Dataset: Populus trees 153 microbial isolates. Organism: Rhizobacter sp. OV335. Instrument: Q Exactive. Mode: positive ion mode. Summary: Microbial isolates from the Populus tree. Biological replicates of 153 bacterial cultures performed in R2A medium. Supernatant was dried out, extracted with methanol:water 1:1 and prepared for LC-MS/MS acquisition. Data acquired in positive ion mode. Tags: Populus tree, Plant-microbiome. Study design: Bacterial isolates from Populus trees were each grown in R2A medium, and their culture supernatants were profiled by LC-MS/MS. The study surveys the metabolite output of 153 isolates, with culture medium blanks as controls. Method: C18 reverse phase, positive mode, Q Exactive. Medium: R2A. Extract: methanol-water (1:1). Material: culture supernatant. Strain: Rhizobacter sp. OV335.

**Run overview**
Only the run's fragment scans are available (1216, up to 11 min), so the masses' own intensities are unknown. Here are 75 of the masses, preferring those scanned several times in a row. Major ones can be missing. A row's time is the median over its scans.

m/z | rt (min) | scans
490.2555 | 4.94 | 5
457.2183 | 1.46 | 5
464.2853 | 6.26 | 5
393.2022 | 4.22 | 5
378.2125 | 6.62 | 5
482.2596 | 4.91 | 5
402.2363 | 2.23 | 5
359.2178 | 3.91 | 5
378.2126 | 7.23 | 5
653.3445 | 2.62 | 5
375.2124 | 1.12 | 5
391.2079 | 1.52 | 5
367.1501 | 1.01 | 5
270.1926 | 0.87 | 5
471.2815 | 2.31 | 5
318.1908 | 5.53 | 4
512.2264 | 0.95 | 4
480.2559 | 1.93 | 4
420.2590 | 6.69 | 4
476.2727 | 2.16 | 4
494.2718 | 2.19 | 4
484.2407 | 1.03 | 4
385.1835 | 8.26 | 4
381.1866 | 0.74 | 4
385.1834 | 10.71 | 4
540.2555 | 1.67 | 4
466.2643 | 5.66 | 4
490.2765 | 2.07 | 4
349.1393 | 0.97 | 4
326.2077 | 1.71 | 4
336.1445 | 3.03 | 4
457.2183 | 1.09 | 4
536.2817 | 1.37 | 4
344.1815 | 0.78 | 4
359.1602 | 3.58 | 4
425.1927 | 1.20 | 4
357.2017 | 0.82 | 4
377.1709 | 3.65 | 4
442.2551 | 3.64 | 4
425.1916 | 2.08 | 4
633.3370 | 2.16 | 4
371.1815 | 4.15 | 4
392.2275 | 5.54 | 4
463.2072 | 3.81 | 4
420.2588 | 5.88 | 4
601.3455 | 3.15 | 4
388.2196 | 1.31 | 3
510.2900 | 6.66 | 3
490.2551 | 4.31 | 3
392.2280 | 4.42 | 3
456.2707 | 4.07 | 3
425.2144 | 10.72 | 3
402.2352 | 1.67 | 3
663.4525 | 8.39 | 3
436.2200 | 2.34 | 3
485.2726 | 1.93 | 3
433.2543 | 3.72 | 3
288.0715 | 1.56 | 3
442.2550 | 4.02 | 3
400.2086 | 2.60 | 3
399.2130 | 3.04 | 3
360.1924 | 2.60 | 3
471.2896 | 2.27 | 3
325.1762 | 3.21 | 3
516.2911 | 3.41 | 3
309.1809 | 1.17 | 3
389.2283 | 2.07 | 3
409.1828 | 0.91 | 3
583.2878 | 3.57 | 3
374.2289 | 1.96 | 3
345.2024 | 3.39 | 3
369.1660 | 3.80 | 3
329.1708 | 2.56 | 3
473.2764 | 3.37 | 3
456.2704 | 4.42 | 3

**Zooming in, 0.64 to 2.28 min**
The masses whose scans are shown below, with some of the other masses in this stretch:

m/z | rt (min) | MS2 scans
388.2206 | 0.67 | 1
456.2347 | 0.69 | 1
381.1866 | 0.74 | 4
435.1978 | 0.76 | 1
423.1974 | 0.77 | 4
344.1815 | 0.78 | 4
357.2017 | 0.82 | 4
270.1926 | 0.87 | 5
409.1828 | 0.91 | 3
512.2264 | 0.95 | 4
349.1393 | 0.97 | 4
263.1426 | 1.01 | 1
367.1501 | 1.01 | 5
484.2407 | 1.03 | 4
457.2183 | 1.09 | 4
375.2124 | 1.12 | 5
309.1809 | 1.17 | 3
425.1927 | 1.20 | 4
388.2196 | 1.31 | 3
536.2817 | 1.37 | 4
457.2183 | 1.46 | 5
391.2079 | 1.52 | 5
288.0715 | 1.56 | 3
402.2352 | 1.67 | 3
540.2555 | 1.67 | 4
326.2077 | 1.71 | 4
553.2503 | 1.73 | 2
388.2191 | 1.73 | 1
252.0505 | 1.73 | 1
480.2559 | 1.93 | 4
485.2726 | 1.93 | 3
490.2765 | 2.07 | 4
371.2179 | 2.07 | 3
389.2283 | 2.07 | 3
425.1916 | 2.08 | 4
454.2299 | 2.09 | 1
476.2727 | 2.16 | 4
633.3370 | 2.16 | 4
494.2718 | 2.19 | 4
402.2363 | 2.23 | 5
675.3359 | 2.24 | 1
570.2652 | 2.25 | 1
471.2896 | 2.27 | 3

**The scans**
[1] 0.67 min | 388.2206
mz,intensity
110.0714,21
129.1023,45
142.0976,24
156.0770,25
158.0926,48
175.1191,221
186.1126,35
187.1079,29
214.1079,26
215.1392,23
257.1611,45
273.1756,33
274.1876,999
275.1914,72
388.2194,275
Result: Tentative composition C16H30N5O6+. A better scan would help confirm this.
Fragment ions:
  388.2194 = C16H30N5O6+ (precursor)
  274.1876 = C11H24N5O3+
  257.1611 = C11H21N4O3+
  175.1191 = C6H15N4O2+
  158.0926 = C6H12N3O2+

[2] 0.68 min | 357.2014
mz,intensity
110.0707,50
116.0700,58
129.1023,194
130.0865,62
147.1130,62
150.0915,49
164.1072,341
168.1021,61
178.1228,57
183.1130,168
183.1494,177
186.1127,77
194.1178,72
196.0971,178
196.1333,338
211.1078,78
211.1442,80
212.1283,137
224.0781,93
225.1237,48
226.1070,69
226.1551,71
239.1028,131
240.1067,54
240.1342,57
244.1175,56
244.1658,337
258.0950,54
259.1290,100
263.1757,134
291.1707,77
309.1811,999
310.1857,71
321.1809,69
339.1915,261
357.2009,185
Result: Tentative composition C17H29N2O6+.
Fragment ions:
  357.2009 = C17H29N2O6+ (precursor)
  339.1915 = C17H27N2O5+ (H2O lost)
  321.1809 = C17H25N2O4+ (2 H2O lost)
  309.1811 = C16H25N2O4+ (CH4O2 lost)
  291.1707 = C16H23N2O3+
  263.1757 = C15H23N2O2+ (C2H6O4 lost)
  259.1290 = C11H19N2O5+ (C6H10O lost)
  244.1175 = C11H18NO5+
  239.1028 = C11H15N2O4+
  226.1070 = C11H16NO4+
  225.1237 = C11H17N2O3+
  212.1283 = C11H18NO3+
  211.1442 = C11H19N2O2+
  211.1078 = C10H15N2O3+
  196.1333 = C11H18NO2+
  196.0971 = C10H14NO3+
  194.1178 = C11H16NO2+
  186.1127 = C9H16NO3+
  183.1494 = C10H19N2O+
  183.1130 = C9H15N2O2+
  178.1228 = C11H16NO+
  168.1021 = C9H14NO2+
  164.1072 = C10H14NO+
  150.0915 = C9H12NO+
  147.1130 = C6H15N2O2+
  130.0865 = C6H12NO2+
  116.0700 = C5H10NO2+

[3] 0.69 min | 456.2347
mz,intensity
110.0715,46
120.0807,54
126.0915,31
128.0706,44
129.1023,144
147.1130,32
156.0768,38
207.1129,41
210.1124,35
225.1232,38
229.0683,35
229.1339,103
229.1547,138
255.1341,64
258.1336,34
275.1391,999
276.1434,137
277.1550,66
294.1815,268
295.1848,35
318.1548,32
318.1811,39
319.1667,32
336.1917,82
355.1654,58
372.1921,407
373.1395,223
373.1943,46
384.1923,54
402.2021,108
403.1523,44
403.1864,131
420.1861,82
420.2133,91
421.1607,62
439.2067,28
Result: Likely formula C21H33N3O8 ([M+H]+, ion C21H34N3O8+). Likely class: Carboxylic acids and derivatives.
Fragment ions:
  420.2133 = C21H30N3O6+ (2 H2O lost)
  403.1864 = C21H27N2O6+ (2 H2O + NH3 lost)
  402.2021 = C21H28N3O5+ (3 H2O lost)
  384.1923 = C21H26N3O4+
  372.1921 = C20H26N3O4+
  355.1654 = C20H23N2O4+
  336.1917 = C17H26N3O4+
  294.1815 = C15H24N3O3+
  277.1550 = C15H21N2O3+
  275.1391 = C15H19N2O3+
  255.1341 = C12H19N2O4+
  229.1547 = C11H21N2O3+
  229.1339 = C14H17N2O+
  207.1129 = C11H15N2O2+
  128.0706 = C6H10NO2+
  110.0715 = C5H8N3+

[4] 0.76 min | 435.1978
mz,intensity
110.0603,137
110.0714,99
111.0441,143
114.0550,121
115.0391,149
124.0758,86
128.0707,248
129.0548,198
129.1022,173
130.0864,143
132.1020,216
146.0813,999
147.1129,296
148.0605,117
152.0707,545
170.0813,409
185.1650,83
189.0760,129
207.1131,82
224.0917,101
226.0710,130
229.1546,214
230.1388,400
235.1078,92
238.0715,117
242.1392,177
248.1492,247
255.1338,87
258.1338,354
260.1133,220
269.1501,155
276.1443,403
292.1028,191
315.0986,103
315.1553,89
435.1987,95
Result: Likely formula C18H30N2O10 ([M+H]+, ion C18H31N2O10+).
Fragment ions:
  435.1987 = C18H31N2O10+ (precursor)
  315.1553 = C14H23N2O6+
  292.1028 = C11H18NO8+
  276.1443 = C12H22NO6+
  269.1501 = C13H21N2O4+
  260.1133 = C11H18NO6+
  258.1338 = C12H20NO5+
  255.1338 = C12H19N2O4+
  248.1492 = C11H22NO5+
  242.1392 = C12H20NO4+
  238.0715 = C11H12NO5+
  235.1078 = C12H15N2O3+
  230.1388 = C11H20NO4+
  229.1546 = C11H21N2O3+
  226.0710 = C10H12NO5+
  224.0917 = C11H14NO4+
  207.1131 = C11H15N2O2+
  189.0760 = C8H13O5+
  185.1650 = C10H21N2O+
  170.0813 = C8H12NO3+
  152.0707 = C8H10NO2+
  148.0605 = C5H10NO4+
  147.1129 = C6H15N2O2+
  146.0813 = C6H12NO3+
  132.1020 = C6H14NO2+
  130.0864 = C6H12NO2+
  129.0548 = C6H9O3+
  128.0707 = C6H10NO2+
  124.0758 = C7H10NO+
  115.0391 = C5H7O3+
  114.0550 = C5H8NO2+
  111.0441 = C6H7O2+
  110.0603 = C6H8NO+

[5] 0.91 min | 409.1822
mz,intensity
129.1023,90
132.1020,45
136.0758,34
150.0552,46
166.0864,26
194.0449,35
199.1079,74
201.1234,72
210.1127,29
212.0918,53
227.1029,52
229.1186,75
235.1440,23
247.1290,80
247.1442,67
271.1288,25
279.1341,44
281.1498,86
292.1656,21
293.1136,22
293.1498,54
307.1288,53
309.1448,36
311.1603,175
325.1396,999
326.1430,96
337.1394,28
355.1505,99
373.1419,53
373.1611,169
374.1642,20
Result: Likely formula C16H28N2O10 ([M+H]+, ion C16H29N2O10+).
Fragment ions:
  373.1611 = C16H25N2O8+ (2 H2O lost)
  355.1505 = C16H23N2O7+ (3 H2O lost)
  325.1396 = C15H21N2O6+
  311.1603 = C15H23N2O5+
  307.1288 = C15H19N2O5+
  293.1498 = C15H21N2O4+
  281.1498 = C14H21N2O4+
  279.1341 = C14H19N2O4+
  247.1442 = C14H19N2O2+
  247.1290 = C10H19N2O5+
  229.1186 = C10H17N2O4+
  227.1029 = C10H15N2O4+
  212.0918 = C10H14NO4+
  201.1234 = C9H17N2O3+
  199.1079 = C9H15N2O3+
  150.0552 = C8H8NO2+
  132.1020 = C6H14NO2+

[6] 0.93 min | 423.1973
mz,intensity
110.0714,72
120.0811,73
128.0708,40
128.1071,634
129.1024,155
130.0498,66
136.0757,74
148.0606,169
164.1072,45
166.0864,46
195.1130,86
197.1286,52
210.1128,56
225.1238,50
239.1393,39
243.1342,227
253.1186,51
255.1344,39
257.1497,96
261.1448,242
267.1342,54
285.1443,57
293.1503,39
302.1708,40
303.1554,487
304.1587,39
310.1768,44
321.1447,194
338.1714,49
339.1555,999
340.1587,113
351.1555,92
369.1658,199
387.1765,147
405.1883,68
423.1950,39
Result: Likely formula C17H30N2O10 ([M+H]+, ion C17H31N2O10+).
Fragment ions:
  423.1950 = C17H31N2O10+ (precursor)
  405.1883 = C17H29N2O9+ (H2O lost)
  387.1765 = C17H27N2O8+ (2 H2O lost)
  369.1658 = C17H25N2O7+ (3 H2O lost)
  351.1555 = C17H23N2O6+
  339.1555 = C16H23N2O6+
  321.1447 = C16H21N2O5+
  303.1554 = C13H23N2O6+
  285.1443 = C13H21N2O5+
  261.1448 = C11H21N2O5+
  257.1497 = C12H21N2O4+
  243.1342 = C11H19N2O4+
  225.1238 = C11H17N2O3+
  210.1128 = C11H16NO3+
  197.1286 = C10H17N2O2+
  195.1130 = C10H15N2O2+
  166.0864 = C9H12NO2+
  164.1072 = C10H14NO+
  148.0606 = C5H10NO4+
  136.0757 = C8H10NO+
  130.0498 = C5H8NO3+
  128.1071 = C7H14NO+
  128.0708 = C6H10NO2+

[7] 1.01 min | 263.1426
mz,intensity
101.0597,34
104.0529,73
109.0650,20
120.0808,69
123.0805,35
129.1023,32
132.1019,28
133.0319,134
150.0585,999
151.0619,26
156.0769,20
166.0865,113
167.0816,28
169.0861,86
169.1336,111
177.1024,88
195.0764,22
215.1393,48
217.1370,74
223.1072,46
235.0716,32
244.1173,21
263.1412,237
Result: Ion formula C11H23N2O3S+; adduct and structure open.
Fragment ions:
  263.1412 = C11H23N2O3S+ (precursor)
  217.1370 = C10H21N2OS+ (CH2O2 lost)
  215.1393 = C10H19N2O3+ (CH4S lost)
  177.1024 = C10H13N2O+
  169.1336 = C9H17N2O+ (C2H6O2S lost)
  169.0861 = C9H13O3+
  166.0865 = C9H12NO2+
  150.0585 = C5H12NO2S+
  133.0319 = C5H9O2S+
  104.0529 = C4H10NS+

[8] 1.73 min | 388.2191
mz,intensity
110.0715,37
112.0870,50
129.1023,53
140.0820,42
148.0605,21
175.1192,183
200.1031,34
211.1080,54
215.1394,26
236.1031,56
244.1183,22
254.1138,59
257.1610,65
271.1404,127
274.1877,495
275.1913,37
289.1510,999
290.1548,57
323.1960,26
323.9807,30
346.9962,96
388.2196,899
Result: Likely formula C16H29N5O6 ([M+H]+, ion C16H30N5O6+).
Fragment ions:
  388.2196 = C16H30N5O6+ (precursor)
  289.1510 = C11H21N4O5+ (C5H9NO lost)
  274.1877 = C11H24N5O3+
  271.1404 = C11H19N4O4+
  257.1610 = C11H21N4O3+
  254.1138 = C11H16N3O4+
  211.1080 = C10H15N2O3+
  175.1192 = C6H15N4O2+
  140.0820 = C6H10N3O+
  112.0870 = C5H10N3+

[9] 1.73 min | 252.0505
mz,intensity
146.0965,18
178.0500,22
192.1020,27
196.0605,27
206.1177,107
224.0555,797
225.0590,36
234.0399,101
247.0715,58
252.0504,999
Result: Tentative composition C11H10NO6+.
Fragment ions:
  252.0504 = C11H10NO6+ (precursor)
  234.0399 = C11H8NO5+ (H2O lost)
  224.0555 = C10H10NO5+ (CO lost)

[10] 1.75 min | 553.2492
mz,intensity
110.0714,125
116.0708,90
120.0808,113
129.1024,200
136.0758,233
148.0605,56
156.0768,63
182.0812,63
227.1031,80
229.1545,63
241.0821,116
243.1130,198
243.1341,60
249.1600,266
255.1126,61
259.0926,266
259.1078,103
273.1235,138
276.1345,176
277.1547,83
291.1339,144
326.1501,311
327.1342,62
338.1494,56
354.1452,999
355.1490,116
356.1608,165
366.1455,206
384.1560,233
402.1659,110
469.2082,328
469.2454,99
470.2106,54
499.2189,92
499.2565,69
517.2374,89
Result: Likely formula C25H36N4O10 ([M+H]+, ion C25H37N4O10+). Likely class: Polypeptides. A better scan would help confirm this.
Fragment ions:
  499.2189 = C25H31N4O7+ (3 H2O lost)
  402.1659 = C20H24N3O6+
  384.1560 = C22H24O6+•
  366.1455 = C22H22O5+•
  356.1608 = C19H22N3O4+
  354.1452 = C21H22O5+•
  327.1342 = C18H19N2O4+
  326.1501 = C18H20N3O3+
  291.1339 = C15H19N2O4+
  277.1547 = C15H21N2O3+
  276.1345 = C14H18N3O3+
  273.1235 = C15H17N2O3+
  259.1078 = C14H15N2O3+
  259.0926 = C10H15N2O6+
  255.1126 = C15H15N2O2+
  249.1600 = C14H21N2O2+
  243.1341 = C11H19N2O4+
  243.1130 = C14H15N2O2+
  241.0821 = C10H13N2O5+
  229.1545 = C11H21N2O3+
  227.1031 = C10H15N2O4+
  182.0812 = C9H12NO3+
  156.0768 = C6H10N3O2+
  148.0605 = C5H10NO4+
  136.0758 = C8H10NO+
  116.0708 = C5H10NO2+
  110.0714 = C5H8N3+

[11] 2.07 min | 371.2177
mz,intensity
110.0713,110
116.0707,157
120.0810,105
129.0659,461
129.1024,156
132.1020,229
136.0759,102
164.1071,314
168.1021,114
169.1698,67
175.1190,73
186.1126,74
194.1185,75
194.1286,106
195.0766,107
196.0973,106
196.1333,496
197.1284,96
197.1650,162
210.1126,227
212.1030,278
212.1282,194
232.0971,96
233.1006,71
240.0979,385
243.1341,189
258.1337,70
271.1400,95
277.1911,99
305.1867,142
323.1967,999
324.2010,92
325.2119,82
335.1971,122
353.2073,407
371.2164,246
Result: Ion formula C18H31N2O6+; adduct and structure open.
Fragment ions:
  371.2164 = C18H31N2O6+ (precursor)
  353.2073 = C18H29N2O5+ (H2O lost)
  335.1971 = C18H27N2O4+ (2 H2O lost)
  325.2119 = C17H29N2O4+ (CH2O2 lost)
  323.1967 = C17H27N2O4+ (CH4O2 lost)
  305.1867 = C17H25N2O3+
  277.1911 = C16H25N2O2+ (C2H6O4 lost)
  258.1337 = C12H20NO5+
  243.1341 = C11H19N2O4+
  212.1282 = C11H18NO3+
  210.1126 = C11H16NO3+
  197.1650 = C11H21N2O+
  197.1284 = C10H17N2O2+
  196.1333 = C11H18NO2+
  196.0973 = C10H14NO3+
  195.0766 = C9H11N2O3+
  194.1185 = C11H16NO2+
  186.1126 = C9H16NO3+
  169.1698 = C10H21N2+
  168.1021 = C9H14NO2+
  164.1071 = C10H14NO+
  136.0759 = C8H10NO+
  132.1020 = C6H14NO2+
  129.0659 = C5H9N2O2+
  116.0707 = C5H10NO2+

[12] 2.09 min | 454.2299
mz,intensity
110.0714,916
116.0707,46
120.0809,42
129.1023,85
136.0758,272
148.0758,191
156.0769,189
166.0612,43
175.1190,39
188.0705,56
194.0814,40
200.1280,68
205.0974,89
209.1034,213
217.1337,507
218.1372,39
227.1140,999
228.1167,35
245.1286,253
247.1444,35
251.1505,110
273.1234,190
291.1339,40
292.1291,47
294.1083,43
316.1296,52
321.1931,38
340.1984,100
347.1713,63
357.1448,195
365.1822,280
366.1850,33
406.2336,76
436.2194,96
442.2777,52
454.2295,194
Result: Likely formula C20H31N5O7 ([M+H]+, ion C20H32N5O7+). Likely class: Polypeptides.
Fragment ions:
  454.2295 = C20H32N5O7+ (precursor)
  436.2194 = C20H30N5O6+ (H2O lost)
  365.1822 = C17H25N4O5+ (C3H7NO2 lost)
  357.1448 = C19H21N2O5+
  347.1713 = C17H23N4O4+
  340.1984 = C15H26N5O4+
  294.1083 = C13H16N3O5+
  292.1291 = C14H18N3O4+
  273.1234 = C15H17N2O3+
  251.1505 = C12H19N4O2+
  245.1286 = C14H17N2O2+
  227.1140 = C9H15N4O3+
  217.1337 = C13H17N2O+
  209.1034 = C9H13N4O2+
  205.0974 = C11H13N2O2+
  200.1280 = C10H18NO3+
  194.0814 = C10H12NO3+
  188.0705 = C11H10NO2+
  166.0612 = C7H8N3O2+
  156.0769 = C6H10N3O2+
  148.0758 = C9H10NO+
  136.0758 = C8H10NO+
  116.0707 = C5H10NO2+
  110.0714 = C5H8N3+

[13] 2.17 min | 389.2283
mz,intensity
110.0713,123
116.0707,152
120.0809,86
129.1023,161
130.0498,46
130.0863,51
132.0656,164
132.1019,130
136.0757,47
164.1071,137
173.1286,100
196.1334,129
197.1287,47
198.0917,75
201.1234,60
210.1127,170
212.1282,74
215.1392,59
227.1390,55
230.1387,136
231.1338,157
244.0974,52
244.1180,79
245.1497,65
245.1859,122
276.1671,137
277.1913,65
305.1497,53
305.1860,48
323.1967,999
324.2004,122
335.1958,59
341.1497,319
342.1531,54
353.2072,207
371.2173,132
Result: Likely formula C18H32N2O7 ([M+H]+, ion C18H33N2O7+).
Ranked candidates for C18H32N2O7 [M+H]+:
  COC(C(=O)NC1CCC(O)CN=C1O)C(O)C(O)C(O)C=CC(C)(C)C 18%
  other 82%
Fragment ions:
  371.2173 = C18H31N2O6+ (H2O lost)
  353.2072 = C18H29N2O5+ (2 H2O lost)
  335.1958 = C18H27N2O4+ (3 H2O lost)
  323.1967 = C17H27N2O4+
  305.1860 = C17H25N2O3+
  305.1497 = C16H21N2O4+
  277.1913 = C16H25N2O2+
  245.1859 = C12H25N2O3+
  245.1497 = C11H21N2O4+
  244.1180 = C11H18NO5+
  231.1338 = C10H19N2O4+
  230.1387 = C11H20NO4+
  227.1390 = C11H19N2O3+
  215.1392 = C10H19N2O3+
  212.1282 = C11H18NO3+
  210.1127 = C11H16NO3+
  201.1234 = C9H17N2O3+
  198.0917 = C13H12NO+
  197.1287 = C10H17N2O2+
  196.1334 = C11H18NO2+
  173.1286 = C8H17N2O2+
  164.1071 = C10H14NO+
  136.0757 = C8H10NO+
  132.1019 = C6H14NO2+
  132.0656 = C5H10NO3+
  130.0863 = C6H12NO2+
  130.0498 = C5H8NO3+
  116.0707 = C5H10NO2+

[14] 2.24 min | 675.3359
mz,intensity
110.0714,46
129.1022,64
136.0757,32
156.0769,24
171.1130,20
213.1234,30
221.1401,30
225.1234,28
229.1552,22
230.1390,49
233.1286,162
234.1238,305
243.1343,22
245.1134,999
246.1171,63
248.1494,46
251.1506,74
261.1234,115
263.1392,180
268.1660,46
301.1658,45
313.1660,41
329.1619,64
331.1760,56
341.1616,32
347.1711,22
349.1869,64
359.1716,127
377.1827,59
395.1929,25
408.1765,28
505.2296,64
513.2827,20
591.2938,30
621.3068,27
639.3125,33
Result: Tentative composition C32H47N6O10+.
Fragment ions:
  505.2296 = C24H33N4O8+
  377.1827 = C18H25N4O5+
  329.1619 = C17H21N4O3+
  268.1660 = C13H22N3O3+
  263.1392 = C14H19N2O3+
  261.1234 = C14H17N2O3+
  251.1506 = C12H19N4O2+
  248.1494 = C11H22NO5+
  245.1134 = C10H17N2O5+
  234.1238 = C12H16N3O2+
  233.1286 = C13H17N2O2+
  230.1390 = C11H20NO4+
  110.0714 = C5H8N3+

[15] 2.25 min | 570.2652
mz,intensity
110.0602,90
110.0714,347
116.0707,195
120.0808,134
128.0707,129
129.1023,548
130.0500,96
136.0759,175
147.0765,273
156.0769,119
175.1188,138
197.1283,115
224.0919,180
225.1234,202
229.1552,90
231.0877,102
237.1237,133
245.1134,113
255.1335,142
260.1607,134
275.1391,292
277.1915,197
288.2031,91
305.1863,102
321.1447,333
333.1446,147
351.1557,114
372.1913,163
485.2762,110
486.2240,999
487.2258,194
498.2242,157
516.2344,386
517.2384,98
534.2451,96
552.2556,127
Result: Losses from the precursor: H2O to 552.2556, 3 H2O to 516.2344. Candidate ion formulas, none certain: C26H40N3O11+, score 0.67. The first would be C26H39N3O11 as [M+H]+. If C26H40N3O11+: fragment formulas: 552.2556 C26H38N3O10+, 534.2451 C26H36N3O9+, 516.2344 C26H34N3O8+, 498.2242 C26H32N3O7+, 486.2240 C25H32N3O7+, 372.1913 C20H26N3O4+, 351.1557 C17H23N2O6+, 333.1446 C17H21N2O5+, 321.1447 C16H21N2O5+, 305.1863 C17H25N2O3+, 277.1915 C16H25N2O2+, 275.1391 C15H19N2O3+, 260.1607 C11H22N3O4+, 255.1335 C12H19N2O4+, 245.1134 C10H17N2O5+, 237.1237 C12H17N2O3+, 229.1552 C11H21N2O3+, 225.1234 C11H17N2O3+, 224.0919 C11H14NO4+, 197.1283 C10H17N2O2+, 156.0769 C6H10N3O2+, 147.0765 C5H11N2O3+, 136.0759 C8H10NO+, 130.0500 C5H8NO3+, 128.0707 C6H10NO2+, 116.0707 C5H10NO2+, 110.0714 C5H8N3+, 110.0602 C6H8NO+. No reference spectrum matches.

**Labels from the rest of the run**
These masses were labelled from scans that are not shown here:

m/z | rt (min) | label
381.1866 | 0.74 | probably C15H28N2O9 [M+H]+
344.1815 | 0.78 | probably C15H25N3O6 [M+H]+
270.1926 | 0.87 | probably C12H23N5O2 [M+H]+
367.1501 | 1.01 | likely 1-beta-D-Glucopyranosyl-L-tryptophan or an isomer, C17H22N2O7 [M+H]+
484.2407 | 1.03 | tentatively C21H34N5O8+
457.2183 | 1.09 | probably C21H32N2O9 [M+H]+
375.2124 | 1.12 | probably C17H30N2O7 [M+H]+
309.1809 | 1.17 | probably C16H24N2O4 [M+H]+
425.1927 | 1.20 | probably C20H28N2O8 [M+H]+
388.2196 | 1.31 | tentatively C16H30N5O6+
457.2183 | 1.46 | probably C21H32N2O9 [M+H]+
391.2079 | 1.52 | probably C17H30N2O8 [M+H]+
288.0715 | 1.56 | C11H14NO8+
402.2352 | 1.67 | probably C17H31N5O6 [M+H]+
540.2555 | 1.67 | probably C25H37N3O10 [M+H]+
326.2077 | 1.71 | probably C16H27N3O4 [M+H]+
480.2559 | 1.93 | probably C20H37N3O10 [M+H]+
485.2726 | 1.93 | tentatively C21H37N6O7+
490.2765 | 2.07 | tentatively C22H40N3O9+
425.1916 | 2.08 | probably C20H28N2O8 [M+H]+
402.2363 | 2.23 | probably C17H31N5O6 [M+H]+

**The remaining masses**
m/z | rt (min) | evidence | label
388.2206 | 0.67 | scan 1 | tentatively C16H30N5O6+
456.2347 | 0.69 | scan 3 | probably C21H33N3O8 [M+H]+
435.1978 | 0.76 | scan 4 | probably C18H30N2O10 [M+H]+
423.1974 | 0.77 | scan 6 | probably C17H30N2O10 [M+H]+
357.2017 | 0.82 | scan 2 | tentatively C17H29N2O6+
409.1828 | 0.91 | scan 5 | probably C16H28N2O10 [M+H]+
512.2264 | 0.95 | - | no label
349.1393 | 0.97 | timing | probably [M+H-H2O]+ of the molecule that gives 367.1501 (likely 1-beta-D-Glucopyranosyl-L-tryptophan or an isomer)
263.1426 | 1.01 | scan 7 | C11H23N2O3S+
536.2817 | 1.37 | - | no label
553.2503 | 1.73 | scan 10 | probably C25H36N4O10 [M+H]+
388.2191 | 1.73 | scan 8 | probably C16H29N5O6 [M+H]+
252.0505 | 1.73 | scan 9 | tentatively C11H10NO6+
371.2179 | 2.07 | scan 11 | C18H31N2O6+
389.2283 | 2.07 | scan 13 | probably C18H32N2O7 [M+H]+
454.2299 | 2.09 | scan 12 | probably C20H31N5O7 [M+H]+
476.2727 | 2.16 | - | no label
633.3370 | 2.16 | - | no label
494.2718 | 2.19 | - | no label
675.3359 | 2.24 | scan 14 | tentatively C32H47N6O10+
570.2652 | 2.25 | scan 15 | no label
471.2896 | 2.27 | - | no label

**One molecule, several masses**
- At 1.01 min, 2 masses probably come from one molecule, likely 1-beta-D-Glucopyranosyl-L-tryptophan or an isomer (C17H22N2O7): 367.1501 [M+H]+ and 349.1393 [M+H-H2O]+.